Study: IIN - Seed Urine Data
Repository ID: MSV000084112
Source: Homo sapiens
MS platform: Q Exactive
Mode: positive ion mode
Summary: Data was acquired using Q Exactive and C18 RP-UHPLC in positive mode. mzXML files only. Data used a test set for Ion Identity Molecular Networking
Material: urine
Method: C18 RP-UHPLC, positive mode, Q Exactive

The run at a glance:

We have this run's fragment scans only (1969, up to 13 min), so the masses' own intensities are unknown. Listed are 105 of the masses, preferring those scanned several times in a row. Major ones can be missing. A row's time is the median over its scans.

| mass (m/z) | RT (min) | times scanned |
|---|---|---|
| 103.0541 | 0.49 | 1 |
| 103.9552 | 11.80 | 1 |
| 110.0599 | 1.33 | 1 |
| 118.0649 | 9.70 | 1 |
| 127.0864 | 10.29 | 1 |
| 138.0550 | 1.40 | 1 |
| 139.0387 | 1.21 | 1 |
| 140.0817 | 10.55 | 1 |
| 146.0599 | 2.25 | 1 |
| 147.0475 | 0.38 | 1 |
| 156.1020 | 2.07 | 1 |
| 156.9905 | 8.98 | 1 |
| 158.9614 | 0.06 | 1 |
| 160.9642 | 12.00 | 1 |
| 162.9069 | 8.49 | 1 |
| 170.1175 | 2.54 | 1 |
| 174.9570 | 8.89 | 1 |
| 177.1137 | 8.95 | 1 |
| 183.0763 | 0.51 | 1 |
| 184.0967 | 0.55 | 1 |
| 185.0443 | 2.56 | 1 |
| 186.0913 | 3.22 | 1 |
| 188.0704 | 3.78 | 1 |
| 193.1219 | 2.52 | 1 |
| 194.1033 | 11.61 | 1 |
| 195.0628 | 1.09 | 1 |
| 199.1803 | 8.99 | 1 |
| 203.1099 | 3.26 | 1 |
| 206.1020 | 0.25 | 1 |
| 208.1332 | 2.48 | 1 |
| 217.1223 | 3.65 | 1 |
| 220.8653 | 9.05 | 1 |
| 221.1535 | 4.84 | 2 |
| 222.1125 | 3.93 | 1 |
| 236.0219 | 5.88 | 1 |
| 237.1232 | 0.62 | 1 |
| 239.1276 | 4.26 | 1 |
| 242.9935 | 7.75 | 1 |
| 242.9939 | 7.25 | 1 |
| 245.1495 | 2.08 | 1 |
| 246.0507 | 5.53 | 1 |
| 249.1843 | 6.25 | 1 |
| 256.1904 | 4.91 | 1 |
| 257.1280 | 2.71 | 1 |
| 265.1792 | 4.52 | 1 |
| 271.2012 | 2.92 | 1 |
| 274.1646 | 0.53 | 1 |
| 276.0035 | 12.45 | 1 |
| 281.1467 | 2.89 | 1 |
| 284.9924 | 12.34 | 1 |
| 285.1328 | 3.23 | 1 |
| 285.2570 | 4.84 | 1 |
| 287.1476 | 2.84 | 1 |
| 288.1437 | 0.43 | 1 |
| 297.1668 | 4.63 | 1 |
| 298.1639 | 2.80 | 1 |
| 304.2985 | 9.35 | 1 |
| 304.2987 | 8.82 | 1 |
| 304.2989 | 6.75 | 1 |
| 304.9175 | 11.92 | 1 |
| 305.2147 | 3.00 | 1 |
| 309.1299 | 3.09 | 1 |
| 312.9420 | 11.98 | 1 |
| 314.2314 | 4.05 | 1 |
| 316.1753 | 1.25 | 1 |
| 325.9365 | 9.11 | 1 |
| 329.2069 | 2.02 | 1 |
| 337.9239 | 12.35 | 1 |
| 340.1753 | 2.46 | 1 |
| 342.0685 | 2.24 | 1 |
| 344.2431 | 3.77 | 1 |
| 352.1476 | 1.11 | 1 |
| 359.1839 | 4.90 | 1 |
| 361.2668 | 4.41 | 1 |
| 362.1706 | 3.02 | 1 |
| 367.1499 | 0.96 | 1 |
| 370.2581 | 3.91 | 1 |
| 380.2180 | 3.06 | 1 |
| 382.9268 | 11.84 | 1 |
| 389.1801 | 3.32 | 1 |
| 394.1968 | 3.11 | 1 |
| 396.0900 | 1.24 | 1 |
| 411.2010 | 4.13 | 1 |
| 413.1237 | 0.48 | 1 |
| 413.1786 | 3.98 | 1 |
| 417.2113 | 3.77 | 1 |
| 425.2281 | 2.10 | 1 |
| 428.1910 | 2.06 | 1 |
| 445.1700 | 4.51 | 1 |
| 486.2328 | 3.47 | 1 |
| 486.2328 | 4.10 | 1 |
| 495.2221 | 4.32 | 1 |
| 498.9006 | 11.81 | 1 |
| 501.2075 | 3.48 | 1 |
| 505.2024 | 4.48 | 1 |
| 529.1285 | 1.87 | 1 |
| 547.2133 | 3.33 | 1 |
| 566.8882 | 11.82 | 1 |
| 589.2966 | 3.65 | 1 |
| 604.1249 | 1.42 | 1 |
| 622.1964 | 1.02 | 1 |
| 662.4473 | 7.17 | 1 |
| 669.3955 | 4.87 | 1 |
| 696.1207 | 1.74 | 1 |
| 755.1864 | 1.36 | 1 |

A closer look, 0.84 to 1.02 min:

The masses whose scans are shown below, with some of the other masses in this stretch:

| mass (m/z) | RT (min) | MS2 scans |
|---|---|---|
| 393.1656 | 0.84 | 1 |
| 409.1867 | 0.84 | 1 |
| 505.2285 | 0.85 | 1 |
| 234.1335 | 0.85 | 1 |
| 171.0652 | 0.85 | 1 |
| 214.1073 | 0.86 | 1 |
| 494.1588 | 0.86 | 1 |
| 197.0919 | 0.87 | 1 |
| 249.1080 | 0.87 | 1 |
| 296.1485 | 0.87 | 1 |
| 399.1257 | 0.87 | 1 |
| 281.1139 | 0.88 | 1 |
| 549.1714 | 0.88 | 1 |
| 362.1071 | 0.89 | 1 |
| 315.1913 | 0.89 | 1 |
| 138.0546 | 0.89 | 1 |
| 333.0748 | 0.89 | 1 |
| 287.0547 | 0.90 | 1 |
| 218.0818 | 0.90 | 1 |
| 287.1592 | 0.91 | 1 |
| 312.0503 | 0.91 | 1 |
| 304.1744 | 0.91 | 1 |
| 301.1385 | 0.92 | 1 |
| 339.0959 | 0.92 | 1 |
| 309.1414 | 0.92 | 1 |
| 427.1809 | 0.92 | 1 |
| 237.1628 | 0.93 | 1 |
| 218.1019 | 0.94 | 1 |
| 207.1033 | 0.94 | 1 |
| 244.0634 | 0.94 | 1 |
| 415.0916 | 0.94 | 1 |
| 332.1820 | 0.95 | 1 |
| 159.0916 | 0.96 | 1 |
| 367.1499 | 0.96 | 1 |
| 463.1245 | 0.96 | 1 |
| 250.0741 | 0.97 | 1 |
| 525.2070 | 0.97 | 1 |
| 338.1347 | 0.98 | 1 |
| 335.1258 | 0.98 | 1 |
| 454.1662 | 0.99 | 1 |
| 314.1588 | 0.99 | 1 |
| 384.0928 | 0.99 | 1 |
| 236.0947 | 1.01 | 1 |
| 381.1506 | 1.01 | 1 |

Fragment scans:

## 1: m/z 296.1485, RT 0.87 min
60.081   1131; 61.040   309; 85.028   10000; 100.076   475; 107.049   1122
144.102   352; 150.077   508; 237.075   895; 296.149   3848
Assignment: C15H22NO5+; most likely C15H21NO5 as [M+H]+. No structure assigned. Confidence 0.86.
Chance of each structure for C15H21NO5 [M+H]+: 4-hydroxyphenylacetoylcarnitine, C[N+](C)(C)CC(CC(=O)[O-])OC(=O)Cc1ccc(O)cc1, p=0.26; something else, p=0.74
Peak assignments: 60.081 C3H10N+; 85.028 C4H5O2+; 100.076 C5H10NO+; 107.049 C7H7O+; 237.075 C12H13O5+; 296.149 precursor

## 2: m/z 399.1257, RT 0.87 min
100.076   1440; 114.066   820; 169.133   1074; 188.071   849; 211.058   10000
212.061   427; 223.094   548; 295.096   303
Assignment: Tentative composition C16H24NaO10+. Another ion of the same compound would help confirm this. Confidence 0.57.
Peak assignments: 211.058 C8H12NaO5+; 223.094 C10H16NaO4+

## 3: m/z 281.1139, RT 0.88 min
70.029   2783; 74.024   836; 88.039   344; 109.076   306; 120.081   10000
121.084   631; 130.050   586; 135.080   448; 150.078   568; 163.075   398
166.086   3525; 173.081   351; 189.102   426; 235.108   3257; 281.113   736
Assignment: [M+H]+ of C13H16N2O5; best candidate, uncertain: beta-aspartyl-phenylalanine, NC(CC(=O)NC(Cc1ccccc1)C(=O)O)C(=O)O. Confidence 0.61.
Chance of each structure for C13H16N2O5 [M+H]+: beta-aspartyl-phenylalanine, NC(CC(=O)NC(Cc1ccccc1)C(=O)O)C(=O)O, p=0.61; Asp-Phe, NC(CC(=O)O)C(=O)NC(Cc1ccccc1)C(=O)O, p=0.05; something else, p=0.34
Peak assignments: 70.029 C3H4NO+; 74.024 C2H4NO2+; 120.081 C8H10N+; 130.050 C5H8NO3+; 135.080 C9H11O+; 166.086 C9H12NO2+; 189.102 C11H13N2O+; 235.108 C12H15N2O3+; 281.113 precursor

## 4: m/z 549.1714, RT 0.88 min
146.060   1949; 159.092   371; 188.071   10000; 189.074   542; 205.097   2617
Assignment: Formula candidates: C26H33N2O7S2+, score 0.08.

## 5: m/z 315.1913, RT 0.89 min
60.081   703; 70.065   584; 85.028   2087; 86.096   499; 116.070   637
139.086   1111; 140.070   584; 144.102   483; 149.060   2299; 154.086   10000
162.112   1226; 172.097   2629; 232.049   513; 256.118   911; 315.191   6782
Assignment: Tentative composition C15H27N2O5+. This scan alone may not settle the call. Confidence 0.88.
Peak assignments: 60.081 C3H10N+; 70.065 C4H8N+; 85.028 C4H5O2+; 86.096 C5H12N+; 116.070 C5H10NO2+; 139.086 C7H11N2O+; 140.070 C7H10NO2+; 144.102 C7H14NO2+; 149.060 C9H9O2+; 154.086 C8H12NO2+; 162.112 C7H16NO3+; 172.097 C8H14NO3+; 256.118 C12H18NO5+; 315.191 precursor

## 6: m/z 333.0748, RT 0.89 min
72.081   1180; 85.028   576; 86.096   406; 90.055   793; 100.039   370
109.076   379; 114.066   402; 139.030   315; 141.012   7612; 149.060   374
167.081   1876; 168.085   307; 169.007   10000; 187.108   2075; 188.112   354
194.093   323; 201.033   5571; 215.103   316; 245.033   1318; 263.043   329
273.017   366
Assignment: Tentatively COC(=O)Cc1cn(C2OC(CO)C(O)C2O)c(=S)[nH]c1=O or a related isomer (C12H16N2O7S, [M+H]+). Confidence 0.51.
Chance of each structure: COC(=O)Cc1cn(C2OC(CO)C(O)C2O)c(=S)[nH]c1=O as [M+H]+, p=0.38; COC(=O)Cc1cn(C2OC(CO)C(O)C2O)c(=O)[nH]c1=S as [M+H]+, p=0.07; COC(=O)CSc1[nH]c(=O)cc[n+]1C1OC(CO)C(O)C1O as [M+H]+, p=0.04; something else, p=0.51
Peak assignments: 72.081 C4H10N+; 85.028 C4H5O2+; 86.096 C5H12N+; 90.055 C3H8NO2+; 141.012 C5H5N2OS+; 167.081 C8H11N2O2+; 169.007 C6H5N2O2S+; 187.108 C8H15N2O3+; 201.033 C7H9N2O3S+

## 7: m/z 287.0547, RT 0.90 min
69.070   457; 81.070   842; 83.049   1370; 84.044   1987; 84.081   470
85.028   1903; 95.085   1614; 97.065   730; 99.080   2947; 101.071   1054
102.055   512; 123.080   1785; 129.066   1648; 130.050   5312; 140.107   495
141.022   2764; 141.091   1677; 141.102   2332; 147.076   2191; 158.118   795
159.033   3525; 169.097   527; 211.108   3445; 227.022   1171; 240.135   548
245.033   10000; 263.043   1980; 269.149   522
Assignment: Tentative composition C15H11O6+. The call may need more than this one scan. Some main peaks are unassigned, so the spectrum may be mixed.

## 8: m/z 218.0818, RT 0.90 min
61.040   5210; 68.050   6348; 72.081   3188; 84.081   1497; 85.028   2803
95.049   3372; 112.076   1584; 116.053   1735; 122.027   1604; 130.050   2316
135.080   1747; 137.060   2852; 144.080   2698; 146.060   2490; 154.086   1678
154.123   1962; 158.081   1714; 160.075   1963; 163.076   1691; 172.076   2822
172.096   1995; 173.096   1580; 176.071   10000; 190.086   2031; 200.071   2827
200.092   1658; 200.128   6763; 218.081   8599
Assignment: C12H12NO3+; most likely C12H11NO3 as [M+H]+. No structure assigned. Confidence 0.72.
Peak assignments: 68.050 C4H6N+; 85.028 C4H5O2+; 95.049 C6H7O+; 130.050 C5H8NO3+; 135.080 C9H11O+; 137.060 C8H9O2+; 144.080 C10H10N+; 146.060 C9H8NO+; 160.075 C10H10NO+; 163.076 C10H11O2+; 172.076 C11H10NO+; 176.071 C10H10NO2+; 190.086 C11H12NO2+; 200.071 C12H10NO2+; 218.081 precursor

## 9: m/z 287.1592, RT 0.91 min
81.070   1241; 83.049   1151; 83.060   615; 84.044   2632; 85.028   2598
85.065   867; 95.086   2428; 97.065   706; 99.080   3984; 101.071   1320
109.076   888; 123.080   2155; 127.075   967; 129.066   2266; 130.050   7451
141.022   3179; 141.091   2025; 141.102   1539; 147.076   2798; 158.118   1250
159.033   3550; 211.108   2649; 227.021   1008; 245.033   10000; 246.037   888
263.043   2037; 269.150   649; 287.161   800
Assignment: C13H23N2O5+; most likely C13H22N2O5 as [M+H]+. No structure assigned. This scan alone may not settle the call. Confidence 0.71.
Peak assignments: 81.070 C6H9+; 83.049 C5H7O+; 83.060 C4H7N2+; 84.044 C4H6NO+; 85.028 C4H5O2+; 85.065 C5H9O+; 95.086 C7H11+; 97.065 C6H9O+; 99.080 C6H11O+; 101.071 C4H9N2O+; 109.076 C6H9N2+; 123.080 C8H11O+; 127.075 C7H11O2+; 129.066 C5H9N2O2+; 130.050 C5H8NO3+; 141.091 C8H13O2+; 141.102 C7H13N2O+; 147.076 C5H11N2O3+; 158.118 C8H16NO2+; 211.108 C10H15N2O3+; 269.150 C13H21N2O4+; 287.161 precursor

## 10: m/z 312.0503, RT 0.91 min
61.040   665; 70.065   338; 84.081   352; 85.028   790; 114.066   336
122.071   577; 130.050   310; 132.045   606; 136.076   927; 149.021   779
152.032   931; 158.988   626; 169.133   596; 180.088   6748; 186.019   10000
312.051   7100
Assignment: Tentative composition C11H15NNaO6S+. Another ion of the same compound would help confirm this. Confidence 0.87.
Peak assignments: 85.028 C4H5O2+; 132.045 C8H6NO+; 136.076 C8H10NO+; 149.021 C6H6NaO3+; 152.032 C5H7NNaO3+; 158.988 C7H4NaOS+; 312.051 precursor

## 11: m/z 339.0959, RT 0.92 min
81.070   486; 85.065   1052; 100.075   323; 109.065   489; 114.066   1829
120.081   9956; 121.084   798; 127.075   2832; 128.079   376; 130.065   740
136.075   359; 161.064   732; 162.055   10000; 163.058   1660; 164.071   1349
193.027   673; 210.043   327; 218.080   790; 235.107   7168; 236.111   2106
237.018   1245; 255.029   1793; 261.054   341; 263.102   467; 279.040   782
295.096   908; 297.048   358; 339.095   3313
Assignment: Small ions: 130.065 C9H8N+, 127.075 C7H11O2+, 120.081 C8H10N+, 85.065 C5H9O+. Often a marker: 120.081 (phenylalanine immonium); isomers are possible.

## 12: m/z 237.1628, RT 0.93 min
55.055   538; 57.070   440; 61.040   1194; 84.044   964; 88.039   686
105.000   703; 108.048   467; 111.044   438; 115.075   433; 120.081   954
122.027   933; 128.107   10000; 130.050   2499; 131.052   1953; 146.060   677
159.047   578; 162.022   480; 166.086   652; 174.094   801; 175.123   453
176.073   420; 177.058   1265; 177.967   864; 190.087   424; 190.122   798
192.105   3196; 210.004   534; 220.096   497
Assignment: Mass differences fit C2H7N to 192.105. Small ions: 55.055 C4H7+. Formula candidates: C10H25N2O2S+, score 0.14.

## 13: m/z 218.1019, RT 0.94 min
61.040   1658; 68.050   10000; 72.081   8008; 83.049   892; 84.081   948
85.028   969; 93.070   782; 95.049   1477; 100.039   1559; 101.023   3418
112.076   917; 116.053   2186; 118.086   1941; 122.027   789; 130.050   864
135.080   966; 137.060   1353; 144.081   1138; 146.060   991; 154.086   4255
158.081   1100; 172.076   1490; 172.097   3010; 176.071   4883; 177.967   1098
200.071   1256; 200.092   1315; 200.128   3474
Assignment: [M+H]+ of C9H15NO5; best candidate, uncertain: 2-(3-carboxypropanoylamino)-3-methylbutanoic acid, CC(C)C(NC(=O)CCC(=O)O)C(=O)O. Confidence 0.64. Class: Carboxylic acids and derivatives.
Chance of each structure for C9H15NO5 [M+H]+: 2-(3-carboxypropanoylamino)-3-methylbutanoic acid, CC(C)C(NC(=O)CCC(=O)O)C(=O)O, p=0.64; N-(3-carboxypropanoyl)-norvaline, CCCC(NC(=O)CCC(=O)O)C(=O)O, p=0.04; something else, p=0.32
Peak assignments: 68.050 C4H6N+; 72.081 C4H10N+; 83.049 C5H7O+; 84.081 C5H10N+; 85.028 C4H5O2+; 93.070 C7H9+; 95.049 C6H7O+; 100.039 C4H6NO2+; 101.023 C4H5O3+; 112.076 C6H10NO+; 118.086 C5H12NO2+; 130.050 C5H8NO3+; 137.060 C8H9O2+; 146.060 C9H8NO+; 154.086 C8H12NO2+; 158.081 C7H12NO3+; 172.097 C8H14NO3+; 200.092 C9H14NO4+

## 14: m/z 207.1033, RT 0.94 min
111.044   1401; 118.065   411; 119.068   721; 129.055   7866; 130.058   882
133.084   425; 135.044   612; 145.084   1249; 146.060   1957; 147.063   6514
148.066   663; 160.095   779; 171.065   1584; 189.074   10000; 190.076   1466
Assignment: Small ions: 129.055 C6H9O3+, 111.044 C6H7O2+.

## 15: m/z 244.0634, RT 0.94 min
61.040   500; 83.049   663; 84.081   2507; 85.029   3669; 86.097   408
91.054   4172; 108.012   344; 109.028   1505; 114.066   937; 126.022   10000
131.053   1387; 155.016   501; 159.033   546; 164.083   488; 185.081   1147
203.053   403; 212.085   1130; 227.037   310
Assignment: [M+H]+ of C10H13NO4S; best candidate, uncertain: phenylacetyltaurine, O=C(Cc1ccccc1)NCCS(=O)(=O)O. Confidence 0.56.
Chance of each structure for C10H13NO4S [M+H]+: phenylacetyltaurine, O=C(Cc1ccccc1)NCCS(=O)(=O)O, p=0.56; something else, p=0.44
Peak assignments: 83.049 C5H7O+; 84.081 C5H10N+; 85.029 C4H5O2+; 91.054 C7H7+; 109.028 C6H5O2+; 126.022 C2H8NO3S+; 131.053 C6H11OS+; 155.016 C7H7O2S+; 185.081 C9H13O4+

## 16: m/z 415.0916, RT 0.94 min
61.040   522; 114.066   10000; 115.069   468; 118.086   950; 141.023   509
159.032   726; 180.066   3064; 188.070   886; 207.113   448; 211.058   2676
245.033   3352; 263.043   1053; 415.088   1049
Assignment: Likely metal adduct ion. Confidence 0.56.

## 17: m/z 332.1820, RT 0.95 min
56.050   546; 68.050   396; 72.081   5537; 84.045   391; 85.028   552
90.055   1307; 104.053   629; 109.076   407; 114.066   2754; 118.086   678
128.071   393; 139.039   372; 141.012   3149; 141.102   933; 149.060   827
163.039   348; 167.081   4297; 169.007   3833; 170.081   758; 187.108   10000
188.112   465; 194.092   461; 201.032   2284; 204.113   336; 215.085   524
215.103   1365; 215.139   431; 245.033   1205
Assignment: Tentatively Asp-Val-Val, CC(C)C(NC(=O)C(NC(=O)C(N)CC(=O)O)C(C)C)C(=O)O or a related isomer (C14H25N3O6, [M+H]+). Confidence 0.51.
Chance of each structure for C14H25N3O6 [M+H]+: Asp-Val-Val, CC(C)C(NC(=O)C(NC(=O)C(N)CC(=O)O)C(C)C)C(=O)O, p=0.16; Val-Asp-Val, CC(C)C(N)C(=O)NC(CC(=O)O)C(=O)NC(C(=O)O)C(C)C, p=0.03; something else, p=0.81
Peak assignments: 56.050 C3H6N+; 72.081 C4H10N+; 85.028 C4H5O2+; 90.055 C3H8NO2+; 109.076 C6H9N2+; 114.066 C4H8N3O+; 118.086 C5H12NO2+; 141.102 C7H13N2O+; 149.060 C9H9O2+; 167.081 C8H11N2O2+; 170.081 C8H12NO3+; 187.108 C8H15N2O3+; 215.103 C9H15N2O4+; 215.139 C10H19N2O3+

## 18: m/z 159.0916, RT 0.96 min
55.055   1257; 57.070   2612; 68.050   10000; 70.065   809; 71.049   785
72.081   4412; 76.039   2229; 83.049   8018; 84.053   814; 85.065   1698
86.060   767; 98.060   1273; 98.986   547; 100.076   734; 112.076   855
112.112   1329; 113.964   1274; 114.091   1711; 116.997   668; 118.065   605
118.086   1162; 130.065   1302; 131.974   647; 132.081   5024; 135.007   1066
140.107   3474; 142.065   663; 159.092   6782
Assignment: Tentative composition C10H11N2+.

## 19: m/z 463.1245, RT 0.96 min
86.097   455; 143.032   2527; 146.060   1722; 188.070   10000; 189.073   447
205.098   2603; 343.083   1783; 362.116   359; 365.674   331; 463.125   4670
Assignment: [M+Na]+ of C18H24N4O7S; best candidate, uncertain: Cc1cc(C)nc(NS(=O)(=O)c2ccc(NC3OC(CO)C(O)C(O)C3O)cc2)n1. Confidence 0.63. Class: Benzene and substituted derivatives. Another ion of the same compound would help confirm this.
Peak assignments: 86.097 C5H12N+; 143.032 C4H8NaO4+; 146.060 C9H8NO+; 188.070 C11H10NO2+; 205.098 C11H13N2O2+; 463.125 precursor

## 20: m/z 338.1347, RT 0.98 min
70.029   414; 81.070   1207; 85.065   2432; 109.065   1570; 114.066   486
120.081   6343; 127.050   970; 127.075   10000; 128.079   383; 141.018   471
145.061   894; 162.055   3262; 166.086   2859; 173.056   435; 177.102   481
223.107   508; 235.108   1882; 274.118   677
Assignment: Tentatively Asp-Gly-Phe, NC(CC(=O)O)C(=O)NCC(=O)NC(Cc1ccccc1)C(=O)O or a related isomer (C15H19N3O6, [M+H]+). Confidence 0.51.
Chance of each structure for C15H19N3O6 [M+H]+: Asp-Gly-Phe, NC(CC(=O)O)C(=O)NCC(=O)NC(Cc1ccccc1)C(=O)O, p=0.22; something else, p=0.78
Peak assignments: 70.029 C3H4NO+; 81.070 C6H9+; 85.065 C5H9O+; 109.065 C7H9O+; 114.066 C4H8N3O+; 120.081 C8H10N+; 127.050 C5H7N2O2+; 127.075 C7H11O2+; 141.018 C6H5O4+; 145.061 C5H9N2O3+; 162.055 C9H8NO2+; 166.086 C9H12NO2+; 173.056 C6H9N2O4+; 177.102 C10H13N2O+; 223.107 C11H15N2O3+; 235.108 C12H15N2O3+; 274.118 C14H16N3O3+

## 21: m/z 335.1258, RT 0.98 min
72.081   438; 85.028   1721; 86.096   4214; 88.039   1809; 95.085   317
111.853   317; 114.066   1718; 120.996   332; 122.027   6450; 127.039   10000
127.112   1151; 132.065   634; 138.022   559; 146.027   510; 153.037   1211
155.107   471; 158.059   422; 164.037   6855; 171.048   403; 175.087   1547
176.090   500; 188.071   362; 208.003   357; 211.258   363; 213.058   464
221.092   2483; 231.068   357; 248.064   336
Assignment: Small ions: 132.065 C5H10NO3+, 127.112 C8H15O+, 127.039 C6H7O3+, 88.039 C3H6NO2+, 86.096 C5H12N+, 85.028 C4H5O2+. Often a marker: 86.096 (leucine or isoleucine immonium); isomers are possible. Formula candidates: C13H23N2O6S+, score 0.17.

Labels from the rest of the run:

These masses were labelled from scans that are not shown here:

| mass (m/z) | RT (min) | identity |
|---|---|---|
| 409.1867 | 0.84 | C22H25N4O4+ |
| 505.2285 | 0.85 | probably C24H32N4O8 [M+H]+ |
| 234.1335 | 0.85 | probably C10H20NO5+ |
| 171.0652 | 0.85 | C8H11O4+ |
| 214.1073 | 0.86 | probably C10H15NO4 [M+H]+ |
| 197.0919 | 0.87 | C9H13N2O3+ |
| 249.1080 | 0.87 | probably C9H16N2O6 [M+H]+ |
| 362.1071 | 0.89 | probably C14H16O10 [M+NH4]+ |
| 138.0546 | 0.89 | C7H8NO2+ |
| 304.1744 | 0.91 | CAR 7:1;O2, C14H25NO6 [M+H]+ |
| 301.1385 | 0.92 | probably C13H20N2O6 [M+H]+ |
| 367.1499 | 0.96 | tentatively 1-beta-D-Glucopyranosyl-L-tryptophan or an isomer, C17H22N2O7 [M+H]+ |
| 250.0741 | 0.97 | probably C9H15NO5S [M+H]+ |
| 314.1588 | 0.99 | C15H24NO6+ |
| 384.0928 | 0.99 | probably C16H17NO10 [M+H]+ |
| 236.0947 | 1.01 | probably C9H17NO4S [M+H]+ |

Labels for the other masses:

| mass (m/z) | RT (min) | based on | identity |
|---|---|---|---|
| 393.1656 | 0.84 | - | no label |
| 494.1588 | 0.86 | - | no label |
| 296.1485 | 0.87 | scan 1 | probably C15H21NO5 [M+H]+ |
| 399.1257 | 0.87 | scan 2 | tentatively C16H24NaO10+ |
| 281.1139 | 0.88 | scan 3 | tentatively beta-aspartyl-phenylalanine, C13H16N2O5 [M+H]+ |
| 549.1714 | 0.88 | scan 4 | no label |
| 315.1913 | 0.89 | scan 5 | tentatively C15H27N2O5+ |
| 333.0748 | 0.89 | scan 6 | tentatively COC(=O)Cc1cn(C2OC(CO)C(O)C2O)c(=S)[nH]c1=O or an isomer, C12H16N2O7S [M+H]+ |
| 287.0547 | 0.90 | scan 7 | tentatively C15H11O6+ (the spectrum may be mixed) |
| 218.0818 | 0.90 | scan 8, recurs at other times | probably C12H11NO3 [M+H]+ (perhaps background, or a peak's tail) |
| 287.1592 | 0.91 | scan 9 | probably C13H22N2O5 [M+H]+ |
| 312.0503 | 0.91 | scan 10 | tentatively C11H15NNaO6S+ |
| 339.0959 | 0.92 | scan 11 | no label |
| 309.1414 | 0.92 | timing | probably [M+Na]+ of the molecule that gives 287.1592 (C13H22N2O5) |
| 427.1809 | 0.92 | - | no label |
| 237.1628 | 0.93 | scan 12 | no label |
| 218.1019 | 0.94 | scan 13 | tentatively 2-(3-carboxypropanoylamino)-3-methylbutanoic acid, C9H15NO5 [M+H]+ |
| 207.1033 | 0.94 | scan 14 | no label |
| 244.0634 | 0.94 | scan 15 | tentatively phenylacetyltaurine, C10H13NO4S [M+H]+ |
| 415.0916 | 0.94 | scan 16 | probably a metal adduct ion |
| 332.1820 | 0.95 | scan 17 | tentatively Asp-Val-Val or an isomer, C14H25N3O6 [M+H]+ |
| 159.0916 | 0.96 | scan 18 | tentatively C10H11N2+ |
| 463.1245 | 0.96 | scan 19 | tentatively Cc1cc(C)nc(NS(=O)(=O)c2ccc(NC3OC(CO)C(O)C(O)C3O)cc2)n1, C18H24N4O7S [M+Na]+ |
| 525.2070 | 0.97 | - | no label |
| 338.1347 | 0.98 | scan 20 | tentatively Asp-Gly-Phe or an isomer, C15H19N3O6 [M+H]+ |
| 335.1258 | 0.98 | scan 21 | no label |
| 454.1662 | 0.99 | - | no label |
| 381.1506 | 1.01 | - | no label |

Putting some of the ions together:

- At 0.91 min, 2 masses probably come from one molecule, C13H22N2O5: 287.1592 [M+H]+ and 309.1414 [M+Na]+.